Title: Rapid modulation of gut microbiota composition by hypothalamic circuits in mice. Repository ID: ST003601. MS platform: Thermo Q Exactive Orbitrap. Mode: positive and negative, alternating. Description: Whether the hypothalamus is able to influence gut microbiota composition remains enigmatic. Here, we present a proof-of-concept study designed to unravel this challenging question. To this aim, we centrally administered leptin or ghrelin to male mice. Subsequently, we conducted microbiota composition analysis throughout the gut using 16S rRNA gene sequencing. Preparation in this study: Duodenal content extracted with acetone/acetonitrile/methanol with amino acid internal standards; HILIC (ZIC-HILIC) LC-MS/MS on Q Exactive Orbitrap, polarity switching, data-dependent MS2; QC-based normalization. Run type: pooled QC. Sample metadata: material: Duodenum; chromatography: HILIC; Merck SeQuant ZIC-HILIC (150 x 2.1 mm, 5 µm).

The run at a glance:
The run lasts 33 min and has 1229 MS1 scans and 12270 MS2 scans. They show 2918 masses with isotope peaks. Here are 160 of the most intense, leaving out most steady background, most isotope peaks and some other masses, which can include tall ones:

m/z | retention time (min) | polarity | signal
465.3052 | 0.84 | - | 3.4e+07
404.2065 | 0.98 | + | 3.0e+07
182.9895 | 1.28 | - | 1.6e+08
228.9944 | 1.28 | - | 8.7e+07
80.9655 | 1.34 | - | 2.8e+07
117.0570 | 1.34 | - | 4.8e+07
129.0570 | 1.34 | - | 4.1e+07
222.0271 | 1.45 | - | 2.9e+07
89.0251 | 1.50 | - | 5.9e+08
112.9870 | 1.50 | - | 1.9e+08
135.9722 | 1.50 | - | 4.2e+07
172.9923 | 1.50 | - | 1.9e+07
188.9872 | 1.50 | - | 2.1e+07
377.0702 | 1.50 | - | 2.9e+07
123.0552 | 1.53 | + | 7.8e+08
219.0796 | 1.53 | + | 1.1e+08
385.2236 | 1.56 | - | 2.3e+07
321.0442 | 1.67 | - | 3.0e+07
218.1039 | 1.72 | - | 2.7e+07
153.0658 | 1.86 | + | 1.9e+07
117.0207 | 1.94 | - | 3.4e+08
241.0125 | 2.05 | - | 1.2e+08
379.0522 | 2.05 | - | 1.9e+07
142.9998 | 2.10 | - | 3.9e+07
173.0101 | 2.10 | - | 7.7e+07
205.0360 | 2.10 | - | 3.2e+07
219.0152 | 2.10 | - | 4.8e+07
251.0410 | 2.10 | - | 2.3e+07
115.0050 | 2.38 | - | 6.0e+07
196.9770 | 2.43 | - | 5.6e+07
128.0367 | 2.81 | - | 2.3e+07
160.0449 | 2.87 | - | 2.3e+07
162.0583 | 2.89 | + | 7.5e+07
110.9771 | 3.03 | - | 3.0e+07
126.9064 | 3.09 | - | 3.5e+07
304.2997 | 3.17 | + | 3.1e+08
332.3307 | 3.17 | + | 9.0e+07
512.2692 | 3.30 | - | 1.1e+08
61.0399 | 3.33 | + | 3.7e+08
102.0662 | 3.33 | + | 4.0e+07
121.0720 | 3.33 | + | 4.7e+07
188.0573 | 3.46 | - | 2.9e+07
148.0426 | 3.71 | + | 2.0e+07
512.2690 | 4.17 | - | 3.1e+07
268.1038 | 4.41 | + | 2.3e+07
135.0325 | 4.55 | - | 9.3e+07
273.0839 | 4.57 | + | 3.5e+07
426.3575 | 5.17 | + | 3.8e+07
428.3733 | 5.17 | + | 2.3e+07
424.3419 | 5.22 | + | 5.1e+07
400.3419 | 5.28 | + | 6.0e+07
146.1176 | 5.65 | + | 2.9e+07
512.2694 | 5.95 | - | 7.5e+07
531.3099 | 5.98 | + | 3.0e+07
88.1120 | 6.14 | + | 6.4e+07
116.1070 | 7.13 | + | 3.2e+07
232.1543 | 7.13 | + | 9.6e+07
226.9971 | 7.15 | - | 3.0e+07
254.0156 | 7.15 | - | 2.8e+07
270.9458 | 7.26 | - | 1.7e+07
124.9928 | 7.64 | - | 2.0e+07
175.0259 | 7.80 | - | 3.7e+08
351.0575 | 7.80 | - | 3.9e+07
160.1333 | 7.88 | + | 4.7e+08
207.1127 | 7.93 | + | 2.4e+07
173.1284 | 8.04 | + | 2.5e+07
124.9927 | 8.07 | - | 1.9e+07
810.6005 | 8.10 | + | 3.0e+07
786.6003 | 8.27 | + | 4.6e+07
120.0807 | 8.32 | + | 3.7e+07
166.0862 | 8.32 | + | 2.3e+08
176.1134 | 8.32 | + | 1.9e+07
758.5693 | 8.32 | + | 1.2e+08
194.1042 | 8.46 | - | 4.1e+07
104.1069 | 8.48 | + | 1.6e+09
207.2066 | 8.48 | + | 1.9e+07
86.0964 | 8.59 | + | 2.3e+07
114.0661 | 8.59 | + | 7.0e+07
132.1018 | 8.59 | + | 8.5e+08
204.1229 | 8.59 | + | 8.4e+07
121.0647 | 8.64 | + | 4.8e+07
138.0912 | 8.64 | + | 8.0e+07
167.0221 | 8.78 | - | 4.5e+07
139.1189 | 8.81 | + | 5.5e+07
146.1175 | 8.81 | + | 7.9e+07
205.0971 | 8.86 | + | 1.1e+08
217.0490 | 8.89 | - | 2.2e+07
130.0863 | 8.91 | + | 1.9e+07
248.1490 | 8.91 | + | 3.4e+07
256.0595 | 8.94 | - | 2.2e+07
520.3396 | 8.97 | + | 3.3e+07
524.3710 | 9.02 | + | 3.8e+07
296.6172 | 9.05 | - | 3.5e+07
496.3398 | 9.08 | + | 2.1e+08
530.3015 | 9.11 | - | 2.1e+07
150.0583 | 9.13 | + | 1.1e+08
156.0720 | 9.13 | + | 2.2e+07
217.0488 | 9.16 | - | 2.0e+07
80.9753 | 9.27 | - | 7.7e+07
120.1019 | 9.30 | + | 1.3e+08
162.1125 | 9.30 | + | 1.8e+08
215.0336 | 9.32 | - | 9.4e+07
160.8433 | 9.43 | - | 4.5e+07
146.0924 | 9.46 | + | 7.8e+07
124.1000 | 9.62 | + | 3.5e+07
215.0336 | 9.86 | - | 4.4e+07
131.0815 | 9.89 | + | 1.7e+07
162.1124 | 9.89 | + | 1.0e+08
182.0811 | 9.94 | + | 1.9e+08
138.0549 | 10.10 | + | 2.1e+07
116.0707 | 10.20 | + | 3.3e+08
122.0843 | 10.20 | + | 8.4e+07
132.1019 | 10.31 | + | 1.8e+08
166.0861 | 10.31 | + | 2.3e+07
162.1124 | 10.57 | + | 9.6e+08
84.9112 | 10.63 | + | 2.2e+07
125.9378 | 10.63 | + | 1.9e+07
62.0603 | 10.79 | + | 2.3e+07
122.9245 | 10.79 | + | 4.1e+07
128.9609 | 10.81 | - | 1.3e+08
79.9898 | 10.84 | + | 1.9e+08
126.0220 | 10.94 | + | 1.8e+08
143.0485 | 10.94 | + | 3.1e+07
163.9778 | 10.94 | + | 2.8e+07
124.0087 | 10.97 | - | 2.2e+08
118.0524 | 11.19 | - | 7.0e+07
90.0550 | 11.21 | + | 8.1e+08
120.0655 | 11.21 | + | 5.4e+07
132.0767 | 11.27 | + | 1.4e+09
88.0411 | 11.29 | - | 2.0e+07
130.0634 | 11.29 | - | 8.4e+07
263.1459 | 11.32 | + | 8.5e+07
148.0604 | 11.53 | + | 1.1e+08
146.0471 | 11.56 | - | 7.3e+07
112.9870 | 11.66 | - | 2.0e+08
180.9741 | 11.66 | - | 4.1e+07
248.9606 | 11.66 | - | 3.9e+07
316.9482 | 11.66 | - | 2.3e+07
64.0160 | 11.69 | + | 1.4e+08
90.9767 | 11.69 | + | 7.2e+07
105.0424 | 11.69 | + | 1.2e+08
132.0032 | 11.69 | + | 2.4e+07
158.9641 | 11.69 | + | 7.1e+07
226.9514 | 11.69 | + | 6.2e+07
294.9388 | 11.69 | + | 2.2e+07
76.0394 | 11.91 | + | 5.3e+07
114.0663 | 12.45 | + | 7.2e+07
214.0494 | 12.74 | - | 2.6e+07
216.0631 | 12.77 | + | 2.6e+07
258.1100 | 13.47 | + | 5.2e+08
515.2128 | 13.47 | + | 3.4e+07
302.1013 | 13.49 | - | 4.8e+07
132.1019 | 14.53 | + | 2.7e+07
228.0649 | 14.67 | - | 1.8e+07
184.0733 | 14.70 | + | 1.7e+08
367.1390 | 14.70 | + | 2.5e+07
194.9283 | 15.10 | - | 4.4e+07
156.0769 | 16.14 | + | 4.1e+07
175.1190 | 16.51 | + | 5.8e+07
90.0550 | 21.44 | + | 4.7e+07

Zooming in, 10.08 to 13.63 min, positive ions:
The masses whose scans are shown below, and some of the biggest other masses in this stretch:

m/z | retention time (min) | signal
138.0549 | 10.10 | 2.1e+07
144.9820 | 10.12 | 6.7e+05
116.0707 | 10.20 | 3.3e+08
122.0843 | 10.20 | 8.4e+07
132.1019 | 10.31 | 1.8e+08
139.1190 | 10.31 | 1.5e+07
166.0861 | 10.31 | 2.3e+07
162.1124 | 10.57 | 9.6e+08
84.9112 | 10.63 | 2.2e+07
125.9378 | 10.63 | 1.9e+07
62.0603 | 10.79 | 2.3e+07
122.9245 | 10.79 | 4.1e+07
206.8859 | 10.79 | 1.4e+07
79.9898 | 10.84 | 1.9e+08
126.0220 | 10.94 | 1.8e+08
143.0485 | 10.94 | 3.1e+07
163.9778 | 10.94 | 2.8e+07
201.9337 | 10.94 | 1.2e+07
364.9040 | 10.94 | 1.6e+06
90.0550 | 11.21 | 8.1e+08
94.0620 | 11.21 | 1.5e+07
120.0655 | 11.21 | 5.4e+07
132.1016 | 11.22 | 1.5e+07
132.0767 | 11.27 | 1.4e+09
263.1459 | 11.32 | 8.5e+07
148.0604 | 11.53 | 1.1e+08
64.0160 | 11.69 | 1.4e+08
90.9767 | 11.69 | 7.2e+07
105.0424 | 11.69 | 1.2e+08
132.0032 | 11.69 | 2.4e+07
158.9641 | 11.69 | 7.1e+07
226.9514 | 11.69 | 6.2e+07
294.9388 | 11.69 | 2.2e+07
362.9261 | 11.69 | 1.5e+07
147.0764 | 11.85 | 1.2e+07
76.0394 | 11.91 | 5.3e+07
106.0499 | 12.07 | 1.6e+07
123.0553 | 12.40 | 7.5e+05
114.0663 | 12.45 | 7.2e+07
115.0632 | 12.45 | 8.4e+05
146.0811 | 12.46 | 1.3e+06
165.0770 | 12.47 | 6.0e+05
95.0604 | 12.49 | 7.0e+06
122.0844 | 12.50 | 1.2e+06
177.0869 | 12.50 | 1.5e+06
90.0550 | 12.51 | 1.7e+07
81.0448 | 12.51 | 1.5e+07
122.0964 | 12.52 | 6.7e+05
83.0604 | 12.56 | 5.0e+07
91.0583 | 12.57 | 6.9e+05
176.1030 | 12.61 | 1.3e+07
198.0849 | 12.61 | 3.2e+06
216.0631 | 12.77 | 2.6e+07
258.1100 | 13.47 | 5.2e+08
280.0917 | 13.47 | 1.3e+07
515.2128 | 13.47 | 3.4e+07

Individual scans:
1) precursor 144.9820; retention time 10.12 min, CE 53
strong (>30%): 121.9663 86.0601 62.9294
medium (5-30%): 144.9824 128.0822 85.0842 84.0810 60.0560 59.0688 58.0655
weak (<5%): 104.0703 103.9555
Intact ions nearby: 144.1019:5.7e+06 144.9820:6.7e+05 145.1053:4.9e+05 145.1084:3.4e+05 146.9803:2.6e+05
Reads as inorganic or metal-containing ion. This scan alone may not settle the call. The spectrum may be mixed.

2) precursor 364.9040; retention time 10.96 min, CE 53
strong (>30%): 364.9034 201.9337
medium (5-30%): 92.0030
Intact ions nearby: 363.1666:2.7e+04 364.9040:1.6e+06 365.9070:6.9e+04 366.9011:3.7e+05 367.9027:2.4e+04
Reads as inorganic or metal-containing ion.

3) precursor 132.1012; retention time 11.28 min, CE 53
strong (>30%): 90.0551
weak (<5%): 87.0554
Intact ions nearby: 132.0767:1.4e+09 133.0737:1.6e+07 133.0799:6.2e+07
Losses from the precursor: C3H6 to 90.0551. Fragments with one fitting formula: 90.0551 C3H8NO2+. The spectrum may be mixed.

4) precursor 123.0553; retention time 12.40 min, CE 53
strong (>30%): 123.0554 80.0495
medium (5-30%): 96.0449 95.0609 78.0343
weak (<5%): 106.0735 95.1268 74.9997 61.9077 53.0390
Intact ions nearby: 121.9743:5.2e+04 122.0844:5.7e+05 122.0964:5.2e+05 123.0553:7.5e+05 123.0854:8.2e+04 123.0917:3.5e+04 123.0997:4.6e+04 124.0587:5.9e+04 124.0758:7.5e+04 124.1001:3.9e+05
[M+H]+ of C6H6N2O; best candidate, uncertain: Nicotinamide, NC(=O)c1cccnc1. Likely class: Pyridines and derivatives.
Ranked candidates for C6H6N2O [M+H]+:
  Nicotinamide, NC(=O)c1cccnc1: 0.62
  not listed: 0.38
Peak formulas, by exact mass:
  53.0390 = C4H5+ loss of C2H2N2O
  78.0343 = C5H4N+ loss of CH3NO
  80.0495 = C5H6N+ loss of HNCO
  95.0609 = C5H7N2+ loss of CO
  96.0449 = C5H6NO+ loss of HCN
  123.0554 = C6H7N2O+ precursor

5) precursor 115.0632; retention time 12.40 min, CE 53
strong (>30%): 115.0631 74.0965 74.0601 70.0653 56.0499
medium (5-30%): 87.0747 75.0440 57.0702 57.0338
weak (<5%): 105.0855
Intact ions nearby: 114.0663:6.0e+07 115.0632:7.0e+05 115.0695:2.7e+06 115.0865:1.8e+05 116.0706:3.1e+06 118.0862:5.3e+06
Fragments with one fitting formula: 75.0440 C3H7O2+, 74.0601 C3H8NO+, 70.0653 C4H8N+, 57.0702 C4H9+, 57.0338 C3H5O+, 56.0499 C3H6N+. The spectrum may be mixed.

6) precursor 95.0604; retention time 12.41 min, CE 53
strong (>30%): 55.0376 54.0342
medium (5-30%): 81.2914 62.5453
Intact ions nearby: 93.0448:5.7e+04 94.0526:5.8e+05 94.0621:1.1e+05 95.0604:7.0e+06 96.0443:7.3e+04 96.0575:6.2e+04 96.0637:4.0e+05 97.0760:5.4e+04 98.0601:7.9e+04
Composition C5H7N2+; not identified further. Some main peaks are unassigned, so the spectrum may be mixed.

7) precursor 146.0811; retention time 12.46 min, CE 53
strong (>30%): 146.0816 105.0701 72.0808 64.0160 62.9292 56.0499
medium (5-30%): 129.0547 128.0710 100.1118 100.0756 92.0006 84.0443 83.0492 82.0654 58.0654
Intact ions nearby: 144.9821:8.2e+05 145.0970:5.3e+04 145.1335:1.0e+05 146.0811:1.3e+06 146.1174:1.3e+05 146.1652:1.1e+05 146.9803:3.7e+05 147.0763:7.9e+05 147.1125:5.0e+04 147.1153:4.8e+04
Likely formula C6H11NO3 ([M+H]+, ion C6H12NO3+).
Peak formulas, by exact mass:
  56.0499 = C3H6N+ loss of C3H6O3
  58.0654 = C3H8N+ loss of C3H4O3
  72.0808 = C4H10N+ loss of C2H2O3
  82.0654 = C5H8N+ loss of CH2O2 + H2O
  83.0492 = C5H7O+ loss of CH5NO2
  84.0443 = C4H6NO+ loss of C2H6O2
  100.0756 = C5H10NO+ loss of CH2O2
  128.0710 = C6H10NO2+ loss of H2O
  129.0547 = C6H9O3+ loss of NH3
  146.0816 = C6H12NO3+ precursor

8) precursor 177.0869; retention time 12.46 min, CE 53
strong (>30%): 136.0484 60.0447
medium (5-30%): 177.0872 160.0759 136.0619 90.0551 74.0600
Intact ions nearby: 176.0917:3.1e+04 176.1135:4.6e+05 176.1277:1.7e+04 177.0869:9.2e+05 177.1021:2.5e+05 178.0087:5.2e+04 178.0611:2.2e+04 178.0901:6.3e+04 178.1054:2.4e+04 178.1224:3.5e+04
[M+H]+ of C6H12N2O4; a weak lead is H-ser-ala-oh, CC(NC(=O)C(N)CO)C(=O)O or something close to it. Likely class: Carboxylic acids and derivatives.
Peak formulas, by exact mass:
  60.0447 = C2H6NO+ loss of C4H7NO3
  74.0600 = C3H8NO+ loss of C3H5NO3
  90.0551 = C3H8NO2+ loss of C3H5NO2
  177.0872 = C6H13N2O4+ precursor

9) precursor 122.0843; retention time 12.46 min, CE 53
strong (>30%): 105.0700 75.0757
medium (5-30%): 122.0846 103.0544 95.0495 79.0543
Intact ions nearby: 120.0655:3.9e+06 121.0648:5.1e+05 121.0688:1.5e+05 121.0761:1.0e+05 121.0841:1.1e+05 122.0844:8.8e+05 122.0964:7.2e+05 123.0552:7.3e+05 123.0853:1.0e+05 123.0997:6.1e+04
Fragments with one fitting formula: 79.0543 C6H7+. The spectrum may be mixed.

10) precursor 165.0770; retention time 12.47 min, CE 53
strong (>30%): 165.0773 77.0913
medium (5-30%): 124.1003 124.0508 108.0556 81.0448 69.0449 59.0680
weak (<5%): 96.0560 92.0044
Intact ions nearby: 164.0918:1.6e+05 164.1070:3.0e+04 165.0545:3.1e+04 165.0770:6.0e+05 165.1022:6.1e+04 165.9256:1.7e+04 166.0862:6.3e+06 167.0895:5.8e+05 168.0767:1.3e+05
Likely formula C7H8N4O ([M+H]+, ion C7H9N4O+).

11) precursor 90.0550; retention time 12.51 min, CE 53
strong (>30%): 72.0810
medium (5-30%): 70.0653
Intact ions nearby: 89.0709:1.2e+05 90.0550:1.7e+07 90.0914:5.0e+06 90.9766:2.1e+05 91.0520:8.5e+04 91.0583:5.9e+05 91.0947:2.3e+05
Composition C3H8NO2+; not identified further. Some main peaks are unassigned, so the spectrum may be mixed.

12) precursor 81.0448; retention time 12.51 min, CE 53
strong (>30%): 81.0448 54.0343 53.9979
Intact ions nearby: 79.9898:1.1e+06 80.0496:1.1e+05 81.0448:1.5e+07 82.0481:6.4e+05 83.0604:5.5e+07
Likely formula C4H4N2 ([M+H]+, ion C4H5N2+).
Ranked candidates for C4H4N2 [M+H]+:
  Pyrimidine, c1cncnc1: 0.20
  Pyrazine, c1cnccn1: 0.17
  Pyridazine, c1ccnnc1: 0.08
  not listed: 0.55
Peak formulas, by exact mass:
  54.0343 = C3H4N+ loss of HCN
  81.0448 = C4H5N2+ precursor

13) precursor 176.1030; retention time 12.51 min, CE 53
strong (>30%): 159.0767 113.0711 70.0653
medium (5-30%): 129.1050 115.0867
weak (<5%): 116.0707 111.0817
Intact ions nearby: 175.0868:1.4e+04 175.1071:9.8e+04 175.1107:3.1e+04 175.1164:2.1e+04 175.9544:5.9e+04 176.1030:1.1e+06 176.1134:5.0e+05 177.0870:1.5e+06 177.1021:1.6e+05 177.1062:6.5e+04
Level 2: Citrulline | C6H13N3O3 | [M+H]+ | C(N)(=O)NCCCC(N)C(=O)O.
Peak formulas, by exact mass:
  70.0653 = C4H8N+ loss of C2H6N2O3
  113.0711 = C5H9N2O+ loss of CH5NO2
  115.0867 = C5H11N2O+ loss of CH3NO2
  116.0707 = C5H10NO2+ (*CCCC(N)C(=O)O)
  159.0767 = C6H11N2O3+ loss of NH3

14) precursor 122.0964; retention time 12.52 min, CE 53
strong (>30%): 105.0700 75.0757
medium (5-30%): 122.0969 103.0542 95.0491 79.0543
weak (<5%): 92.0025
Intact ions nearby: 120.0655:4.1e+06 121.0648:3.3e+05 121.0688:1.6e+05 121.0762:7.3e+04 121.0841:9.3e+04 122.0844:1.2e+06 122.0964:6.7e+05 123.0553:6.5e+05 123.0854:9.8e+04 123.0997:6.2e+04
Composition C8H12N+; not identified further. Some main peaks are unassigned, so the spectrum may be mixed. The spectrum may be mixed.

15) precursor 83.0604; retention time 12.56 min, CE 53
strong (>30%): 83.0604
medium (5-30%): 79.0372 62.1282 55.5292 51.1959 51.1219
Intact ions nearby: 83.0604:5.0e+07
Composition C4H7N2+; not identified further. This scan alone may not settle the call. Some main peaks are unassigned, so the spectrum may be mixed.

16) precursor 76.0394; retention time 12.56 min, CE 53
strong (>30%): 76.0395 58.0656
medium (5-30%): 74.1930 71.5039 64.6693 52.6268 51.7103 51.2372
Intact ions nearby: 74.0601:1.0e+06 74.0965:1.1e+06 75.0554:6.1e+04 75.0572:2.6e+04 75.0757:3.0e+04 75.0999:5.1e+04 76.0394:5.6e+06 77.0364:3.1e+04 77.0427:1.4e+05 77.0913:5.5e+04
Composition C2H6NO2+; not identified further. This scan alone may not settle the call. Some main peaks are unassigned, so the spectrum may be mixed.

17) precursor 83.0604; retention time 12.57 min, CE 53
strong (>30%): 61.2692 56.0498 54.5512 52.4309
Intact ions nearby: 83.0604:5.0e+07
Composition C4H7N2+; not identified further. This scan alone may not settle the call. Some main peaks are unassigned, so the spectrum may be mixed.

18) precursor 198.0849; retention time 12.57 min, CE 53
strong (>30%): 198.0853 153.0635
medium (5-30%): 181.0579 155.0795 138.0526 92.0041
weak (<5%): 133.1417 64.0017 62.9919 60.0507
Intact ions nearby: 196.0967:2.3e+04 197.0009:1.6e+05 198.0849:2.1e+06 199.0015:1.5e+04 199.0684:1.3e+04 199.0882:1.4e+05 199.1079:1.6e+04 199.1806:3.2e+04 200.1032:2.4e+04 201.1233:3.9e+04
Appears at about the same time as scan 13, and together they fit one molecule, C6H13N3O3, as [M+H]+ there and [M+Na]+ here. [M+Na]+ of C6H13N3O3, probably Citrulline, NC(=O)NCCCC(N)C(=O)O.
Ranked candidates for C6H13N3O3 [M+Na]+:
  Citrulline, NC(=O)NCCCC(N)C(=O)O: 0.87
  not listed: 0.13
Peak formulas, by exact mass:
  138.0526 = C5H9NNaO2+ loss of CH4N2O
  153.0635 = C5H10N2NaO2+ loss of CH3NO
  155.0795 = C5H12N2NaO2+ loss of HNCO
  181.0579 = C6H10N2NaO3+ loss of NH3
  198.0853 = C6H13N3NaO3+ precursor

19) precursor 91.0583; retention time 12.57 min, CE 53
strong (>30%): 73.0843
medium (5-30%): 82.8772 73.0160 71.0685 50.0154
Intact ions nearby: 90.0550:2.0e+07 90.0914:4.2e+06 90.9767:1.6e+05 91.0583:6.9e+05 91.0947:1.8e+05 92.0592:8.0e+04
Composition C3H8NO2+; not identified further. The selected precursor is its M+1 isotope peak.

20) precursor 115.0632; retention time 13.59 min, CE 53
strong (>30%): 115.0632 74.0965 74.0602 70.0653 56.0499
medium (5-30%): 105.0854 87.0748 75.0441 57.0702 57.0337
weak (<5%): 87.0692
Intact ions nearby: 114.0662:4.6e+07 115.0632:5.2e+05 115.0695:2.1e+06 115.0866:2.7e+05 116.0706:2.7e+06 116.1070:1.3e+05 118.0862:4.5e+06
Fragments with one fitting formula: 75.0441 C3H7O2+, 74.0602 C3H8NO+, 70.0653 C4H8N+, 57.0702 C4H9+, 57.0337 C3H5O+, 56.0499 C3H6N+. The spectrum may be mixed.

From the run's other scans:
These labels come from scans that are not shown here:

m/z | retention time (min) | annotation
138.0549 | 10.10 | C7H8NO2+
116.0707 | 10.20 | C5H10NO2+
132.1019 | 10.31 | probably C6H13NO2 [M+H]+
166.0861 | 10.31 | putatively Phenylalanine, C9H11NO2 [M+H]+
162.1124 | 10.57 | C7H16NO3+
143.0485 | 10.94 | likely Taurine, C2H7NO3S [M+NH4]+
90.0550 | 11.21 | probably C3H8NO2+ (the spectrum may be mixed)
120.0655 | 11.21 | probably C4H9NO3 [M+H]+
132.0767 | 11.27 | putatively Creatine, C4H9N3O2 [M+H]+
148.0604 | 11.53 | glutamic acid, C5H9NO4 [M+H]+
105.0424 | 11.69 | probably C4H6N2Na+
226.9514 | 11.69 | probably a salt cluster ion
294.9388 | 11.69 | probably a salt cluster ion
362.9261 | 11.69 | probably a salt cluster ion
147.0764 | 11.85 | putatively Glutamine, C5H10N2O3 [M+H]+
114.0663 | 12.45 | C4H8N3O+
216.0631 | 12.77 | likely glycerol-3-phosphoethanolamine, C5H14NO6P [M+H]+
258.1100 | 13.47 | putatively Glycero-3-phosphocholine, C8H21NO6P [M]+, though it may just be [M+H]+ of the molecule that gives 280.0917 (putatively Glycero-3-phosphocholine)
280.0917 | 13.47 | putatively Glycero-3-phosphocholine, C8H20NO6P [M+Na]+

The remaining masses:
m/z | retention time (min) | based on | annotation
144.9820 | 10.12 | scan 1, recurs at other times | probably an inorganic or metal-containing ion (perhaps background, or a peak's tail)
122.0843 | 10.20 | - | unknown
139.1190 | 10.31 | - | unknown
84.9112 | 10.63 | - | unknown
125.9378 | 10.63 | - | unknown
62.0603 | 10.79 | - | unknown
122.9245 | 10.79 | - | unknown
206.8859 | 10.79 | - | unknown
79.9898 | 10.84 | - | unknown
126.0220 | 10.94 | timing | probably [M+H]+ of the molecule that gives 143.0485 (likely Taurine)
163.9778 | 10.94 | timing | probably [M+K]+ of the molecule that gives 143.0485 (likely Taurine)
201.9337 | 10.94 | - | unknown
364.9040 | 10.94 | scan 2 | probably an inorganic or metal-containing ion
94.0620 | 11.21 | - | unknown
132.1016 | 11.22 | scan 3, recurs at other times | unknown (perhaps background, or a peak's tail)
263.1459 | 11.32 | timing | probably [2M+H]+ of the molecule that gives 132.0767 (putatively Creatine)
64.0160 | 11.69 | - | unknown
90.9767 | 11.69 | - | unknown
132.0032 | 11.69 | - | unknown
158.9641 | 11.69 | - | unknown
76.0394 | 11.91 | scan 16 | probably C2H6NO2+ (the spectrum may be mixed)
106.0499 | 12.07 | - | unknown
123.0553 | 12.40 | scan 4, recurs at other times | tentatively Nicotinamide, C6H6N2O [M+H]+ (perhaps background, or a peak's tail)
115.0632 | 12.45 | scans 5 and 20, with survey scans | probably an isotope peak of 114.0663
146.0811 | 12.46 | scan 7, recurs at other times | probably C6H11NO3 [M+H]+ (perhaps background, or a peak's tail)
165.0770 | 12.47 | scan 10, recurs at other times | probably C7H8N4O [M+H]+ (perhaps background, or a peak's tail)
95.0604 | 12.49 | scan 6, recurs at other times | probably C5H7N2+ (the spectrum may be mixed) (perhaps background, or a peak's tail)
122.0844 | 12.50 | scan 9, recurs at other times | unknown (perhaps background, or a peak's tail)
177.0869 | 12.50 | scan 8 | tentatively H-ser-ala-oh or an isomer, C6H12N2O4 [M+H]+
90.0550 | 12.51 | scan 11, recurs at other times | probably C3H8NO2+ (the spectrum may be mixed) (perhaps background, or a peak's tail)
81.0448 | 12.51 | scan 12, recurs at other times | probably C4H4N2 [M+H]+ (perhaps background, or a peak's tail)
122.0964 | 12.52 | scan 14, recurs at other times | probably C8H12N+ (the spectrum may be mixed) (perhaps background, or a peak's tail)
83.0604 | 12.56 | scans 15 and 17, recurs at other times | probably C4H7N2+ (the spectrum may be mixed) (perhaps background, or a peak's tail)
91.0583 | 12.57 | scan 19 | perhaps an isotope peak of C3H8NO2+
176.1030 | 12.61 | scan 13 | putatively Citrulline, C6H13N3O3 [M+H]+
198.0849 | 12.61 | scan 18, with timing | probably [M+Na]+ of the molecule that gives 176.1030 (putatively Citrulline)
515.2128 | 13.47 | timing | probably [2M+H]+ of the molecule that gives 280.0917 (putatively Glycero-3-phosphocholine)

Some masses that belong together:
- At 10.94 min, 3 masses probably come from one molecule, likely Taurine (C2H7NO3S): 143.0485 [M+NH4]+, 126.0220 [M+H]+ and 163.9778 [M+K]+.
- At 11.27 min, 2 masses probably come from one molecule, putatively Creatine (C4H9N3O2): 132.0767 [M+H]+ and 263.1459 [2M+H]+.
- At 12.61 min, 2 masses probably come from one molecule, putatively Citrulline (C6H13N3O3): 176.1030 [M+H]+ and 198.0849 [M+Na]+.
- At 13.47 min, 2 masses probably come from one molecule, putatively Glycero-3-phosphocholine (C8H20NO6P): 280.0917 [M+Na]+ and 515.2128 [2M+H]+.